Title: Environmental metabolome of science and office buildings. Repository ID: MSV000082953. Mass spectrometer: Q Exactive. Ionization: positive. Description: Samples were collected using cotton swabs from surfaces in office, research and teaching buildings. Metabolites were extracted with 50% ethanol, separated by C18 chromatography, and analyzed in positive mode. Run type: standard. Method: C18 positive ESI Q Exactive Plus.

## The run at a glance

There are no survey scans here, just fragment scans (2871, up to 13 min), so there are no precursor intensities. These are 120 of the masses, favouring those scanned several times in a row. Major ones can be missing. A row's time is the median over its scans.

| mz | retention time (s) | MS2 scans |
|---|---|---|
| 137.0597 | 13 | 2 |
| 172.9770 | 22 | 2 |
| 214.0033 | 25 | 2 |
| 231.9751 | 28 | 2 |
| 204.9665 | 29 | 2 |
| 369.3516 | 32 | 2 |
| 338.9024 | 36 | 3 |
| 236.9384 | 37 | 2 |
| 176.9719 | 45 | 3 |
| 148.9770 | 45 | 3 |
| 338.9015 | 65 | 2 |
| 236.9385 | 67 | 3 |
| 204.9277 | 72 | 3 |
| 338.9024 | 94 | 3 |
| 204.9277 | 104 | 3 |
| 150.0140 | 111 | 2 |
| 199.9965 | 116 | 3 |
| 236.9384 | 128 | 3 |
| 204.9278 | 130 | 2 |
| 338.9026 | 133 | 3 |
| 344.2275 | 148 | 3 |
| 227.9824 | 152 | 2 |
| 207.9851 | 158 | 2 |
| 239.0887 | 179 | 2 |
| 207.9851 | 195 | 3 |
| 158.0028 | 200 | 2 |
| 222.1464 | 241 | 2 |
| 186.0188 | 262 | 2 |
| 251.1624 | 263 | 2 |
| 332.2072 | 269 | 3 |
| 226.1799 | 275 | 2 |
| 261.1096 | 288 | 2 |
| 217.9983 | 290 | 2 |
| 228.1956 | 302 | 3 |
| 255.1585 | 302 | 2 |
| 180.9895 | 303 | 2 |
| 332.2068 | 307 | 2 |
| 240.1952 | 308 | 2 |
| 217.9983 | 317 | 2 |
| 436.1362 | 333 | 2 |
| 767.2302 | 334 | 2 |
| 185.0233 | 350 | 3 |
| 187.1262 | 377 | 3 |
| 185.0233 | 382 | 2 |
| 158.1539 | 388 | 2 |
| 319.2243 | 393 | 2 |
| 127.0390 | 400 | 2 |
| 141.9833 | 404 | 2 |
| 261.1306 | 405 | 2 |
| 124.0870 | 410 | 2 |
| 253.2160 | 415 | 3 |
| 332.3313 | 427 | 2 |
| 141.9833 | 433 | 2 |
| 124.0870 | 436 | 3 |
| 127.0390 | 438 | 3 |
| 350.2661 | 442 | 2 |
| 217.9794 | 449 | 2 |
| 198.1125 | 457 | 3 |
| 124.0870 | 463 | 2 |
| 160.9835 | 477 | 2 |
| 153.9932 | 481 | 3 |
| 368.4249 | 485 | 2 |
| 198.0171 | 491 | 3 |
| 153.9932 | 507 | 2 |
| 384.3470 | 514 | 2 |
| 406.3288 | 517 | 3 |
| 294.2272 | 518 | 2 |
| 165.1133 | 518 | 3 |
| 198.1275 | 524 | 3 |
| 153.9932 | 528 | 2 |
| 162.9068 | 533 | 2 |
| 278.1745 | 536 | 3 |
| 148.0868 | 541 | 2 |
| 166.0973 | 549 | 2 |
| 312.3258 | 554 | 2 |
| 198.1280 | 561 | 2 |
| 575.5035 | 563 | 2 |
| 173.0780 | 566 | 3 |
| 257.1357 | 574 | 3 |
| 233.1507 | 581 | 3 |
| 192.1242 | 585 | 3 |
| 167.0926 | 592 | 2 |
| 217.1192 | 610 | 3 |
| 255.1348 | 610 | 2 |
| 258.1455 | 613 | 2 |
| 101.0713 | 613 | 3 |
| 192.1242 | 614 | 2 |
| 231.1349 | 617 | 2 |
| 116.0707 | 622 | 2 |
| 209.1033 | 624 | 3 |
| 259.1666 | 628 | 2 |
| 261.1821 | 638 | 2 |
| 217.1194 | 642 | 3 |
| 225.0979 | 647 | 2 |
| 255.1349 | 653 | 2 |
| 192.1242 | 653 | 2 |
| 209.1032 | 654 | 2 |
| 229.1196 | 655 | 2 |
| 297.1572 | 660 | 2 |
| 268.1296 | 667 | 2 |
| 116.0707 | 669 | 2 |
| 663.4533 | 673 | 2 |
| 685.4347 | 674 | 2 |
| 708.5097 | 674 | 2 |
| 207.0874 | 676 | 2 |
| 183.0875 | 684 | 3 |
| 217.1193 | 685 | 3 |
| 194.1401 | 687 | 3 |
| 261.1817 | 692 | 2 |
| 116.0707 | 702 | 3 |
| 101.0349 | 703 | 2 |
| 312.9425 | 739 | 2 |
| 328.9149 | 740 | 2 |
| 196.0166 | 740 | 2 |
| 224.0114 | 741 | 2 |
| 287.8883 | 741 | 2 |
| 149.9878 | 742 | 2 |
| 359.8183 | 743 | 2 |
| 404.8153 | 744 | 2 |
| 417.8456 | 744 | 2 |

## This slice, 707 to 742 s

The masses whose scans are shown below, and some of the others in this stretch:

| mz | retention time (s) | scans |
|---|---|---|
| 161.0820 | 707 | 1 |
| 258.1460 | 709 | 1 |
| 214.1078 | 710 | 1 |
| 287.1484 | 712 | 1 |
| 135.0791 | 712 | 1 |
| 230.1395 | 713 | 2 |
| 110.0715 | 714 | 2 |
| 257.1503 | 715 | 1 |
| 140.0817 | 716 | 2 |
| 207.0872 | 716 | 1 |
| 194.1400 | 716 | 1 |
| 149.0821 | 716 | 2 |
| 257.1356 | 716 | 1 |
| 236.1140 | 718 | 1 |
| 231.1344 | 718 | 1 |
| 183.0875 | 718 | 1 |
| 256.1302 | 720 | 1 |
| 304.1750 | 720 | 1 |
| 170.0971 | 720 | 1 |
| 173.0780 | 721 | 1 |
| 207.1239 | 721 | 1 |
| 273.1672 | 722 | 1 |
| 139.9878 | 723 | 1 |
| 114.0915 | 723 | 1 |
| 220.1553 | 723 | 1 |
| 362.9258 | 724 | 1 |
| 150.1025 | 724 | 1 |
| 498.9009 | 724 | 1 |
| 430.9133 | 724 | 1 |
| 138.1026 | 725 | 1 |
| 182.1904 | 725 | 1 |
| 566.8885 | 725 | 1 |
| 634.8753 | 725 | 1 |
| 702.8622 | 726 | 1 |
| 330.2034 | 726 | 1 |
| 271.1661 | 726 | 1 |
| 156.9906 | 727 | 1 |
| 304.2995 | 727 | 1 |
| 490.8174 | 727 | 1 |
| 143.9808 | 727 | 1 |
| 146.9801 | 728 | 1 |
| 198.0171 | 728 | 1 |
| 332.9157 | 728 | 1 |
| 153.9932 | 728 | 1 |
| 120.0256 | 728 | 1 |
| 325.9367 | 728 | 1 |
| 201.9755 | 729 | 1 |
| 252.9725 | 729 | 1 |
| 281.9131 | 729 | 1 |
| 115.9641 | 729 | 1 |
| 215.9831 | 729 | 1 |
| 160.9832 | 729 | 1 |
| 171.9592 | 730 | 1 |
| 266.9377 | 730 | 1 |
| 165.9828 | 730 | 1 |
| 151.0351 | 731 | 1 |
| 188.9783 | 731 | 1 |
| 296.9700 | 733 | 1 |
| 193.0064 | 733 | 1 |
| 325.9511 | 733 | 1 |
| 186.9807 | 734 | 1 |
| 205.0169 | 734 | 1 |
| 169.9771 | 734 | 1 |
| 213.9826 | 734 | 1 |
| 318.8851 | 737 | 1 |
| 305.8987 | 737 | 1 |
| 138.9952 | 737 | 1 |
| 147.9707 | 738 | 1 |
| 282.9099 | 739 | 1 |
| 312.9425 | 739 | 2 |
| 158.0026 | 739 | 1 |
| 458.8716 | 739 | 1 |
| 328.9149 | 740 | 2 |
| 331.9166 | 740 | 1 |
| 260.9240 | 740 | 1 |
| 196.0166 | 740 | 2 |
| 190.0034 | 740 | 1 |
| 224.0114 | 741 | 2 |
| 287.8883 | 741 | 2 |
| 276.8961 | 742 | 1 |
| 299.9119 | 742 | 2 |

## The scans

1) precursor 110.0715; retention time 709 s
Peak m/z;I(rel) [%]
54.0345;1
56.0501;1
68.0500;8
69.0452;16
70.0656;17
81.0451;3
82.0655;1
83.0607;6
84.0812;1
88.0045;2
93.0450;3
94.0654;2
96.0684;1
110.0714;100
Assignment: Composition C5H8N3+; not identified further.
Peaks: 110.0714 C5H8N3+ precursor; 93.0450 C5H5N2+ loss of NH3; 83.0607 C4H7N2+ loss of HCN; 81.0451 C4H5N2+ loss of CH3N; 70.0656 C4H8N+ loss of CN2; 69.0452 C3H5N2+ loss of C2H3N; 68.0500 C4H6N+ loss of CH2N2; 56.0501 C3H6N+ loss of C2H2N2; 54.0345 C3H4N+ loss of C2H4N2

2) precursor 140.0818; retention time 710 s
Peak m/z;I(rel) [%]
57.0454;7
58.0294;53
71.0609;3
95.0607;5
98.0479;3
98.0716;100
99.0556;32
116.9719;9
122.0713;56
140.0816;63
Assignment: Composition C6H10N3O+; not identified further.
Peaks: 140.0816 C6H10N3O+ precursor; 122.0713 C6H8N3+ loss of H2O; 99.0556 C4H7N2O+ loss of C2H3N; 98.0716 C4H8N3+ loss of C2H2O; 95.0607 C5H7N2+ loss of CH3NO; 58.0294 C2H4NO+ loss of C4H6N2; 57.0454 C2H5N2+ loss of C4H5NO

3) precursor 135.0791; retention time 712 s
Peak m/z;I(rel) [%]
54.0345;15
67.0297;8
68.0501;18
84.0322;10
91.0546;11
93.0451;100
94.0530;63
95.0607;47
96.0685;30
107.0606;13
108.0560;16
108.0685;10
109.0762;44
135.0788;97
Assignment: By mass alone: 108.0560 C5H6N3+, 107.0606 C6H7N2+, 95.0607 C5H7N2+, 93.0451 C5H5N2+, 91.0546 C7H7+, 68.0501 C4H6N+, 67.0297 C3H3N2+.

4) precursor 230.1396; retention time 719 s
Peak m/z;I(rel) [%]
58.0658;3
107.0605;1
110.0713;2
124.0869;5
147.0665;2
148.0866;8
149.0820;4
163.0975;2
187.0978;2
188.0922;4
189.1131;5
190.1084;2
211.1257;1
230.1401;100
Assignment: Ion formula probably C12H16N5+.
Peaks: 230.1401 C12H16N5+ precursor; 190.1084 C9H12N5+ loss of C3H4; 189.1131 C10H13N4+ loss of C2H3N; 187.0978 C10H11N4+ loss of C2H5N; 163.0975 C8H11N4+ loss of C4H5N; 149.0820 C7H9N4+ loss of C5H7N; 148.0866 C8H10N3+ loss of C4H6N2; 147.0665 C7H7N4+ loss of C5H9N; 124.0869 C6H10N3+; 110.0713 C5H8N3+; 107.0605 C6H7N2+; 58.0658 C3H8N+

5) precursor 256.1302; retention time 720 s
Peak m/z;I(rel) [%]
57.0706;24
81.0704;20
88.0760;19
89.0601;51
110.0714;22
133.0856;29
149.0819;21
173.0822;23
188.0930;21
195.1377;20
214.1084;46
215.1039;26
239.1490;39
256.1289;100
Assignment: Reads as magnesium adduct ion (MgC10H21N4Cl+).

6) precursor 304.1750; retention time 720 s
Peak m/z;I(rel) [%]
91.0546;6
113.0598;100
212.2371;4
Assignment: Tentatively C=C(C)C(=O)OCCOCCOCCOC(=O)C(=C)C or a related isomer (C14H22O6, [M+NH4]+). Likely class: Carboxylic acids and derivatives.
Structure candidates for C14H22O6 [M+NH4]+, most likely first: C=C(C)C(=O)OCCOCCOCCOC(=O)C(=C)C 0.44; something else 0.56
Peaks: 113.0598 C6H9O2+; 91.0546 C7H7+

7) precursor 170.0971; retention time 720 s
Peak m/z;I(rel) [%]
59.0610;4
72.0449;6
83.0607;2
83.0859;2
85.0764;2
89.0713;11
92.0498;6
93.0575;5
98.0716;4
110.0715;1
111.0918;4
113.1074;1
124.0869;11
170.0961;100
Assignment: Ion formula probably C12H12N+.

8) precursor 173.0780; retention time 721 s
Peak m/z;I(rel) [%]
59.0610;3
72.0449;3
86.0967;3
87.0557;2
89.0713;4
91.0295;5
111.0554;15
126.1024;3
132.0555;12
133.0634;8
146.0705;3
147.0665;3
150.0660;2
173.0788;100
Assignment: By mass alone: 111.0554 C5H7N2O+.

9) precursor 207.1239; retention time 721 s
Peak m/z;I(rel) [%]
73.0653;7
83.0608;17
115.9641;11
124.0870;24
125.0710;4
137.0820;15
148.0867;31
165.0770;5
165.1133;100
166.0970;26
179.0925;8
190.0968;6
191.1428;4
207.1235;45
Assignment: C10H15N4O+; most likely C10H14N4O as [M+H]+. No structure assigned.
Peaks: 207.1235 C10H15N4O+ precursor; 179.0925 C8H11N4O+ loss of C2H4; 166.0970 C8H12N3O+ loss of C2H3N; 165.1133 C8H13N4+ loss of C2H2O; 165.0770 C7H9N4O+ loss of C3H6; 148.0867 C8H10N3+ loss of C2H5NO; 137.0820 C6H9N4+ loss of C4H6O; 125.0710 C6H9N2O+ loss of C4H6N2; 124.0870 C6H10N3+ loss of C4H5NO; 83.0608 C4H7N2+; 73.0653 C4H9O+

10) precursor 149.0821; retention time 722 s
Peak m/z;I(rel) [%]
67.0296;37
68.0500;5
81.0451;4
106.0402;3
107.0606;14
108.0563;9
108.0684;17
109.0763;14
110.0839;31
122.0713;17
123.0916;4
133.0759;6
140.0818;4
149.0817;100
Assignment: C7H9N4+; most likely C7H8N4 as [M+H]+. No structure assigned.
Structure candidates for C7H8N4 [M+H]+, most likely first: (4,6-Dimethylpyrimidin-2-yl)cyanamide, Cc1cc(C)nc(NC#N)n1 0.08; (2,6-dimethylpyrimidin-4-yl)cyanamide, Cc1cc(NC#N)nc(C)n1 0.08; 5,7-dimethyl-[1,2,4]triazolo[1,5-a]pyrimidine, Cc1cc(C)n2ncnc2n1 0.06; something else 0.78
Peaks: 149.0817 C7H9N4+ precursor; 122.0713 C6H8N3+ loss of HCN; 109.0763 C6H9N2+ loss of CN2; 108.0684 C6H8N2+•; 108.0563 C5H6N3+ loss of C2H3N; 107.0606 C6H7N2+ loss of CH2N2; 106.0402 C5H4N3+ loss of C2H5N; 81.0451 C4H5N2+ loss of C3H4N2; 68.0500 C4H6N+ loss of C3H3N3; 67.0296 C3H3N2+ loss of C4H6N2

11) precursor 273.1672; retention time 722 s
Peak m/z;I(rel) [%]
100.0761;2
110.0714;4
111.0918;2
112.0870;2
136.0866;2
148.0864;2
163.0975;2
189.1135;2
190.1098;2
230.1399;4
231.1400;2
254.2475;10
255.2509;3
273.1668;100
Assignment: By mass alone: 136.0866 C7H10N3+, 112.0870 C5H10N3+, 111.0918 C6H11N2+, 110.0714 C5H8N3+, 100.0761 C5H10NO+.

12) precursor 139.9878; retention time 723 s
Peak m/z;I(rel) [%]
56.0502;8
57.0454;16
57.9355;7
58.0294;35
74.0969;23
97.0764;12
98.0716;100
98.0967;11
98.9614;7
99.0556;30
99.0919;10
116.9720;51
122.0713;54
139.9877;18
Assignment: Reads as inorganic or metal-containing ion. A better scan would help confirm this.

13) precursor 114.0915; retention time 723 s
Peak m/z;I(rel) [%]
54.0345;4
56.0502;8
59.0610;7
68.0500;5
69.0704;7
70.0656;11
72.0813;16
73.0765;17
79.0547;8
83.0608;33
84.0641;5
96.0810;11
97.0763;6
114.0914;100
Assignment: C6H12NO+; most likely C6H11NO as [M+H]+. No structure assigned.
Structure candidates for C6H11NO [M+H]+, most likely first: Caprolactam, OC1=NCCCCC1 0.40; 3-iminohexan-2-one, CCCC(=N)C(C)=O 0.04; something else 0.56
Peaks: 114.0914 C6H12NO+ precursor; 96.0810 C6H10N+ loss of H2O; 79.0547 C6H7+ loss of H2O + NH3; 72.0813 C4H10N+ loss of C2H2O; 70.0656 C4H8N+ loss of C2H4O; 69.0704 C5H9+ loss of CH3NO; 68.0500 C4H6N+ loss of C2H6O; 56.0502 C3H6N+ loss of C3H6O; 54.0345 C3H4N+ loss of C3H8O

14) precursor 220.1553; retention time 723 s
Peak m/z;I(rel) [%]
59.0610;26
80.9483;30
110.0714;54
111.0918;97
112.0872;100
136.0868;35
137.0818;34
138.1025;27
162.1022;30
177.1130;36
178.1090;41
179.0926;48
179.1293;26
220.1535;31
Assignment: Ion formula probably C11H18N5+.
Peaks: 220.1535 C11H18N5+ precursor; 179.1293 C9H15N4+ loss of C2H3N; 178.1090 C8H12N5+ loss of C3H6; 162.1022 C9H12N3+ loss of C2H6N2; 138.1025 C7H12N3+ loss of C4H6N2; 137.0818 C6H9N4+ loss of C5H9N; 136.0868 C7H10N3+ loss of C4H8N2; 112.0872 C5H10N3+; 111.0918 C6H11N2+; 110.0714 C5H8N3+; 59.0610 C2H7N2+

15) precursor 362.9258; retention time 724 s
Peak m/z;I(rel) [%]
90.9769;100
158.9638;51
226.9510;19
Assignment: Reads as salt cluster ion.

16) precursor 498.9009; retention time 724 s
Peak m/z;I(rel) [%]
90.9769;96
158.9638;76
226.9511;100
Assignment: Reads as salt cluster ion.

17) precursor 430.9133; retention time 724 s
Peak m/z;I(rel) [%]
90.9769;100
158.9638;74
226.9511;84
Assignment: Reads as salt cluster ion.

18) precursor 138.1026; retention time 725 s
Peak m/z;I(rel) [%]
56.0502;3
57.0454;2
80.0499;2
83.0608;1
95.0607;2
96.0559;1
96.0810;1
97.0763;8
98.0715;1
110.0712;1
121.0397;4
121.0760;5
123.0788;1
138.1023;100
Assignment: Composition C7H12N3+; not identified further.
Peaks: 138.1023 C7H12N3+ precursor; 121.0760 C7H9N2+ loss of NH3; 110.0712 C5H8N3+ loss of C2H4; 98.0715 C4H8N3+ loss of C3H4; 97.0763 C5H9N2+ loss of C2H3N; 96.0810 C6H10N+ loss of CH2N2; 96.0559 C4H6N3+ loss of C3H6; 95.0607 C5H7N2+ loss of C2H5N; 83.0608 C4H7N2+ loss of C3H5N; 80.0499 C5H6N+ loss of C2H6N2; 57.0454 C2H5N2+ loss of C5H7N; 56.0502 C3H6N+ loss of C4H6N2

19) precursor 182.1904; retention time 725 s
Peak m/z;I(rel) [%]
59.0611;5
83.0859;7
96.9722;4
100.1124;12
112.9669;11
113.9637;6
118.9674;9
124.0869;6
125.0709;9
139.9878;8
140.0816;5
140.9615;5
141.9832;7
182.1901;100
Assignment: Ion formula probably C12H24N+.

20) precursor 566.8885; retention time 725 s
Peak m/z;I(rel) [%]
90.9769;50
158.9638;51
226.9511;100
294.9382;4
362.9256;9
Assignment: Reads as salt cluster ion.

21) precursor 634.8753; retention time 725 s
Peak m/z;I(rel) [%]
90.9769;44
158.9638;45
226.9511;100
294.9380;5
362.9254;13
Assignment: Reads as salt cluster ion.

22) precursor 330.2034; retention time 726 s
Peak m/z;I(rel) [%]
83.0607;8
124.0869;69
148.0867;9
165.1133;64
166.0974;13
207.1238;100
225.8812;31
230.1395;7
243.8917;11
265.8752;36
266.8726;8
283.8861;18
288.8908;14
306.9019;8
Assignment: By mass alone: 166.0974 C8H12N3O+, 124.0869 C6H10N3+, 83.0607 C4H7N2+.

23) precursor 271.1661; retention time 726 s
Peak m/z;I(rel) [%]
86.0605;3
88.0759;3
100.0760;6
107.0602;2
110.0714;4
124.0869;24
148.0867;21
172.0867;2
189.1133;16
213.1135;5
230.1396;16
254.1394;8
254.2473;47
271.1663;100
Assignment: Composition C14H19N6+; not identified further. This ion alone may not settle the call.
Peaks: 271.1663 C14H19N6+ precursor; 254.1394 C14H16N5+ loss of NH3; 230.1396 C12H16N5+ loss of C2H3N; 213.1135 C12H13N4+ loss of C2H6N2; 189.1133 C10H13N4+ loss of C4H6N2; 172.0867 C10H10N3+ loss of C4H9N3; 148.0867 C8H10N3+; 124.0869 C6H10N3+; 110.0714 C5H8N3+; 107.0602 C6H7N2+

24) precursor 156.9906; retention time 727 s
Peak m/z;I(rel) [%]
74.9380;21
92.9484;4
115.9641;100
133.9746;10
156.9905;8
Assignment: Reads as inorganic or metal-containing ion.

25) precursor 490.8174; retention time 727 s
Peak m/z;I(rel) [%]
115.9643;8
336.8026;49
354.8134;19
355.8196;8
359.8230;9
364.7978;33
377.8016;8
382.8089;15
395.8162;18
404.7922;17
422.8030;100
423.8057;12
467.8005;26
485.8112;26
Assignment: Reads as inorganic or metal-containing ion.

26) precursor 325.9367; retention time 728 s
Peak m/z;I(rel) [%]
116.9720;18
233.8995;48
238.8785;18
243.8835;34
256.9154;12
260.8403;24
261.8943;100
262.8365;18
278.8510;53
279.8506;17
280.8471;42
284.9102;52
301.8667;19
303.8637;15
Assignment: Reads as inorganic or metal-containing ion.

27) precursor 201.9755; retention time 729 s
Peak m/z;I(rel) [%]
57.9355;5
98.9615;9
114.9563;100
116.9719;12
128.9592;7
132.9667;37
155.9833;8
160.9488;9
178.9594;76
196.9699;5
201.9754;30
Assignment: Reads as inorganic or metal-containing ion.

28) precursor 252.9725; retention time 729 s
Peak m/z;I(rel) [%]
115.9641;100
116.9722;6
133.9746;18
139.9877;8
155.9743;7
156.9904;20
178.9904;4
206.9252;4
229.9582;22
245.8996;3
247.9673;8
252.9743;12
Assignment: Reads as inorganic or metal-containing ion.

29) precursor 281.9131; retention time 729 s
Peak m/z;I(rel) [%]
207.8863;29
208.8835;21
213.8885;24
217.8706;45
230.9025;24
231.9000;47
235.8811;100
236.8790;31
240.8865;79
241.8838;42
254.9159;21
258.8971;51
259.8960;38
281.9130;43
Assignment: Reads as inorganic or metal-containing ion.

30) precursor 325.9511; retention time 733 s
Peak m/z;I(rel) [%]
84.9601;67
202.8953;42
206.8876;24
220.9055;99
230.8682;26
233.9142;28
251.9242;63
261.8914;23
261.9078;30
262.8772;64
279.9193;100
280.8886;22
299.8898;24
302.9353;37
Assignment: Reads as inorganic or metal-containing ion.

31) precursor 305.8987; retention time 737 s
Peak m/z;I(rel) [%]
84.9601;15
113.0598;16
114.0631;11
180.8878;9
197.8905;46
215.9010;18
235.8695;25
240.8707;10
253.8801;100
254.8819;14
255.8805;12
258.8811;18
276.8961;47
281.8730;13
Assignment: Reads as inorganic or metal-containing ion.

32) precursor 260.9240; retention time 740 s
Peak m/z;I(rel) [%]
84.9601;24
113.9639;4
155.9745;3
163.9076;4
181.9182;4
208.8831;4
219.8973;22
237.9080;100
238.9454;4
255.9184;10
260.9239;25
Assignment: Reads as inorganic or metal-containing ion.

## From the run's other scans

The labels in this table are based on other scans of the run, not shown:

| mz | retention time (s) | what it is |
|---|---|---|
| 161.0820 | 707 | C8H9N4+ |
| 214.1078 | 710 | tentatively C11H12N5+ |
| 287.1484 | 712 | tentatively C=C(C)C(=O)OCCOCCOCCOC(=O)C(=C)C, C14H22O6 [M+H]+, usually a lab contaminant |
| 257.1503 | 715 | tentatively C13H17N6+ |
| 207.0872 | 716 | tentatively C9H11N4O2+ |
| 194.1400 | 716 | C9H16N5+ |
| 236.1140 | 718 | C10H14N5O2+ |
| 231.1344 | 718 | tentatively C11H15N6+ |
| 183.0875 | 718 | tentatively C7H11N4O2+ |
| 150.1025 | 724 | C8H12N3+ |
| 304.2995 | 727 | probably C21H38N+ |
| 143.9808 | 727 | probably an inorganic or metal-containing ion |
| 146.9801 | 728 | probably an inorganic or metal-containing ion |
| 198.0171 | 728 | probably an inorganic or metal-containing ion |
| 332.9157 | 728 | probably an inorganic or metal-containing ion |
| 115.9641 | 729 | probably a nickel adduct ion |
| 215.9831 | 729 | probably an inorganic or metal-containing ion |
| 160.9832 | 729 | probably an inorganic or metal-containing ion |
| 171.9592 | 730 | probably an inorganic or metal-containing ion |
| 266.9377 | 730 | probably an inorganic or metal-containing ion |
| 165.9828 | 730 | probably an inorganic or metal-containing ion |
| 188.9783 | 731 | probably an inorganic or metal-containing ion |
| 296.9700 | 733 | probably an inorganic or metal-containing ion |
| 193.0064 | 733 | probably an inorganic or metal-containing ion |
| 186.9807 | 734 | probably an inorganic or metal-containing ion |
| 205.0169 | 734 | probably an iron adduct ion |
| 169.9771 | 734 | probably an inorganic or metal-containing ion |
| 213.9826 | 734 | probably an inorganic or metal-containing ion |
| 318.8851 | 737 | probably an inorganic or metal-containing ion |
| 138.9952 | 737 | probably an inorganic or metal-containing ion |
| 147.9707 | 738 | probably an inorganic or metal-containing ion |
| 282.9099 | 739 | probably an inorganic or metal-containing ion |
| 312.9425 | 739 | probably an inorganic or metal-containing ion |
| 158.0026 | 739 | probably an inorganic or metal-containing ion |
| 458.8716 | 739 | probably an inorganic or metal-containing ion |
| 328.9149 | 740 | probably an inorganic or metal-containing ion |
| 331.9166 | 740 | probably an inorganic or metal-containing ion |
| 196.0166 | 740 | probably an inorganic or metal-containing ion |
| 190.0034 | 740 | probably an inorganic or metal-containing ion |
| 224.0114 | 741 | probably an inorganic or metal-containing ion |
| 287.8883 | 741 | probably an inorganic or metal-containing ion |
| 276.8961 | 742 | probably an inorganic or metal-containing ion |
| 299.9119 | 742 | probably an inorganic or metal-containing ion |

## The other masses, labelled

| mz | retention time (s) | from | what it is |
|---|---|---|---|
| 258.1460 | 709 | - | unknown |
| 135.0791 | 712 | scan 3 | unknown |
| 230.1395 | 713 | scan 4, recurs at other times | tentatively C12H16N5+ (perhaps background, or a peak's tail) |
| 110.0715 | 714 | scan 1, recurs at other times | C5H8N3+ (perhaps background, or a peak's tail) |
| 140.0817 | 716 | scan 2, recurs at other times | C6H10N3O+ (perhaps background, or a peak's tail) |
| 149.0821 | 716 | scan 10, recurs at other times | probably C7H8N4 [M+H]+ (perhaps background, or a peak's tail) |
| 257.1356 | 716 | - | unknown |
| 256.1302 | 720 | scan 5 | probably a magnesium adduct ion |
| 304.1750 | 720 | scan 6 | tentatively C=C(C)C(=O)OCCOCCOCCOC(=O)C(=C)C or an isomer, C14H22O6 [M+NH4]+, usually a lab contaminant |
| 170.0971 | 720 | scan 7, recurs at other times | tentatively C12H12N+ (perhaps background, or a peak's tail) |
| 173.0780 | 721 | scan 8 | unknown |
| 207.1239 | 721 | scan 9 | probably C10H14N4O [M+H]+ |
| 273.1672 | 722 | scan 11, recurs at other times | unknown (perhaps background, or a peak's tail) |
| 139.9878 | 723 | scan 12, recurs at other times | probably an inorganic or metal-containing ion (perhaps background, or a peak's tail) |
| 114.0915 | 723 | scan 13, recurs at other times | probably C6H11NO [M+H]+ (perhaps background, or a peak's tail) |
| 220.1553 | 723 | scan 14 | tentatively C11H18N5+ |
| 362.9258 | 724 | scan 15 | probably a salt cluster ion |
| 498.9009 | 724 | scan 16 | probably a salt cluster ion |
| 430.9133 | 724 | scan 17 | probably a salt cluster ion |
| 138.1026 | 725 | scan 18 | C7H12N3+ |
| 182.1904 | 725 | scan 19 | tentatively C12H24N+ |
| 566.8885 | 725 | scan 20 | probably a salt cluster ion |
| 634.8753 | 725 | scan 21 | probably a salt cluster ion |
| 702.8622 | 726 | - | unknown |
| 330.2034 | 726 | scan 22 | unknown |
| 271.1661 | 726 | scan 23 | probably C14H19N6+ |
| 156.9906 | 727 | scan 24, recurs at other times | probably an inorganic or metal-containing ion (perhaps background, or a peak's tail) |
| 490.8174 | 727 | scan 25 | probably an inorganic or metal-containing ion |
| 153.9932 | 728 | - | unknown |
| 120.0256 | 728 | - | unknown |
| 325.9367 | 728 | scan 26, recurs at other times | probably an inorganic or metal-containing ion (perhaps background, or a peak's tail) |
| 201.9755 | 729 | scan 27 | probably an inorganic or metal-containing ion |
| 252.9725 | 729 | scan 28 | probably an inorganic or metal-containing ion |
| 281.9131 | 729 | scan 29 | probably an inorganic or metal-containing ion |
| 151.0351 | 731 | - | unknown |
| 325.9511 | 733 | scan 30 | probably an inorganic or metal-containing ion |
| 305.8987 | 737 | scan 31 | probably an inorganic or metal-containing ion |
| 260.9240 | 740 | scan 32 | probably an inorganic or metal-containing ion |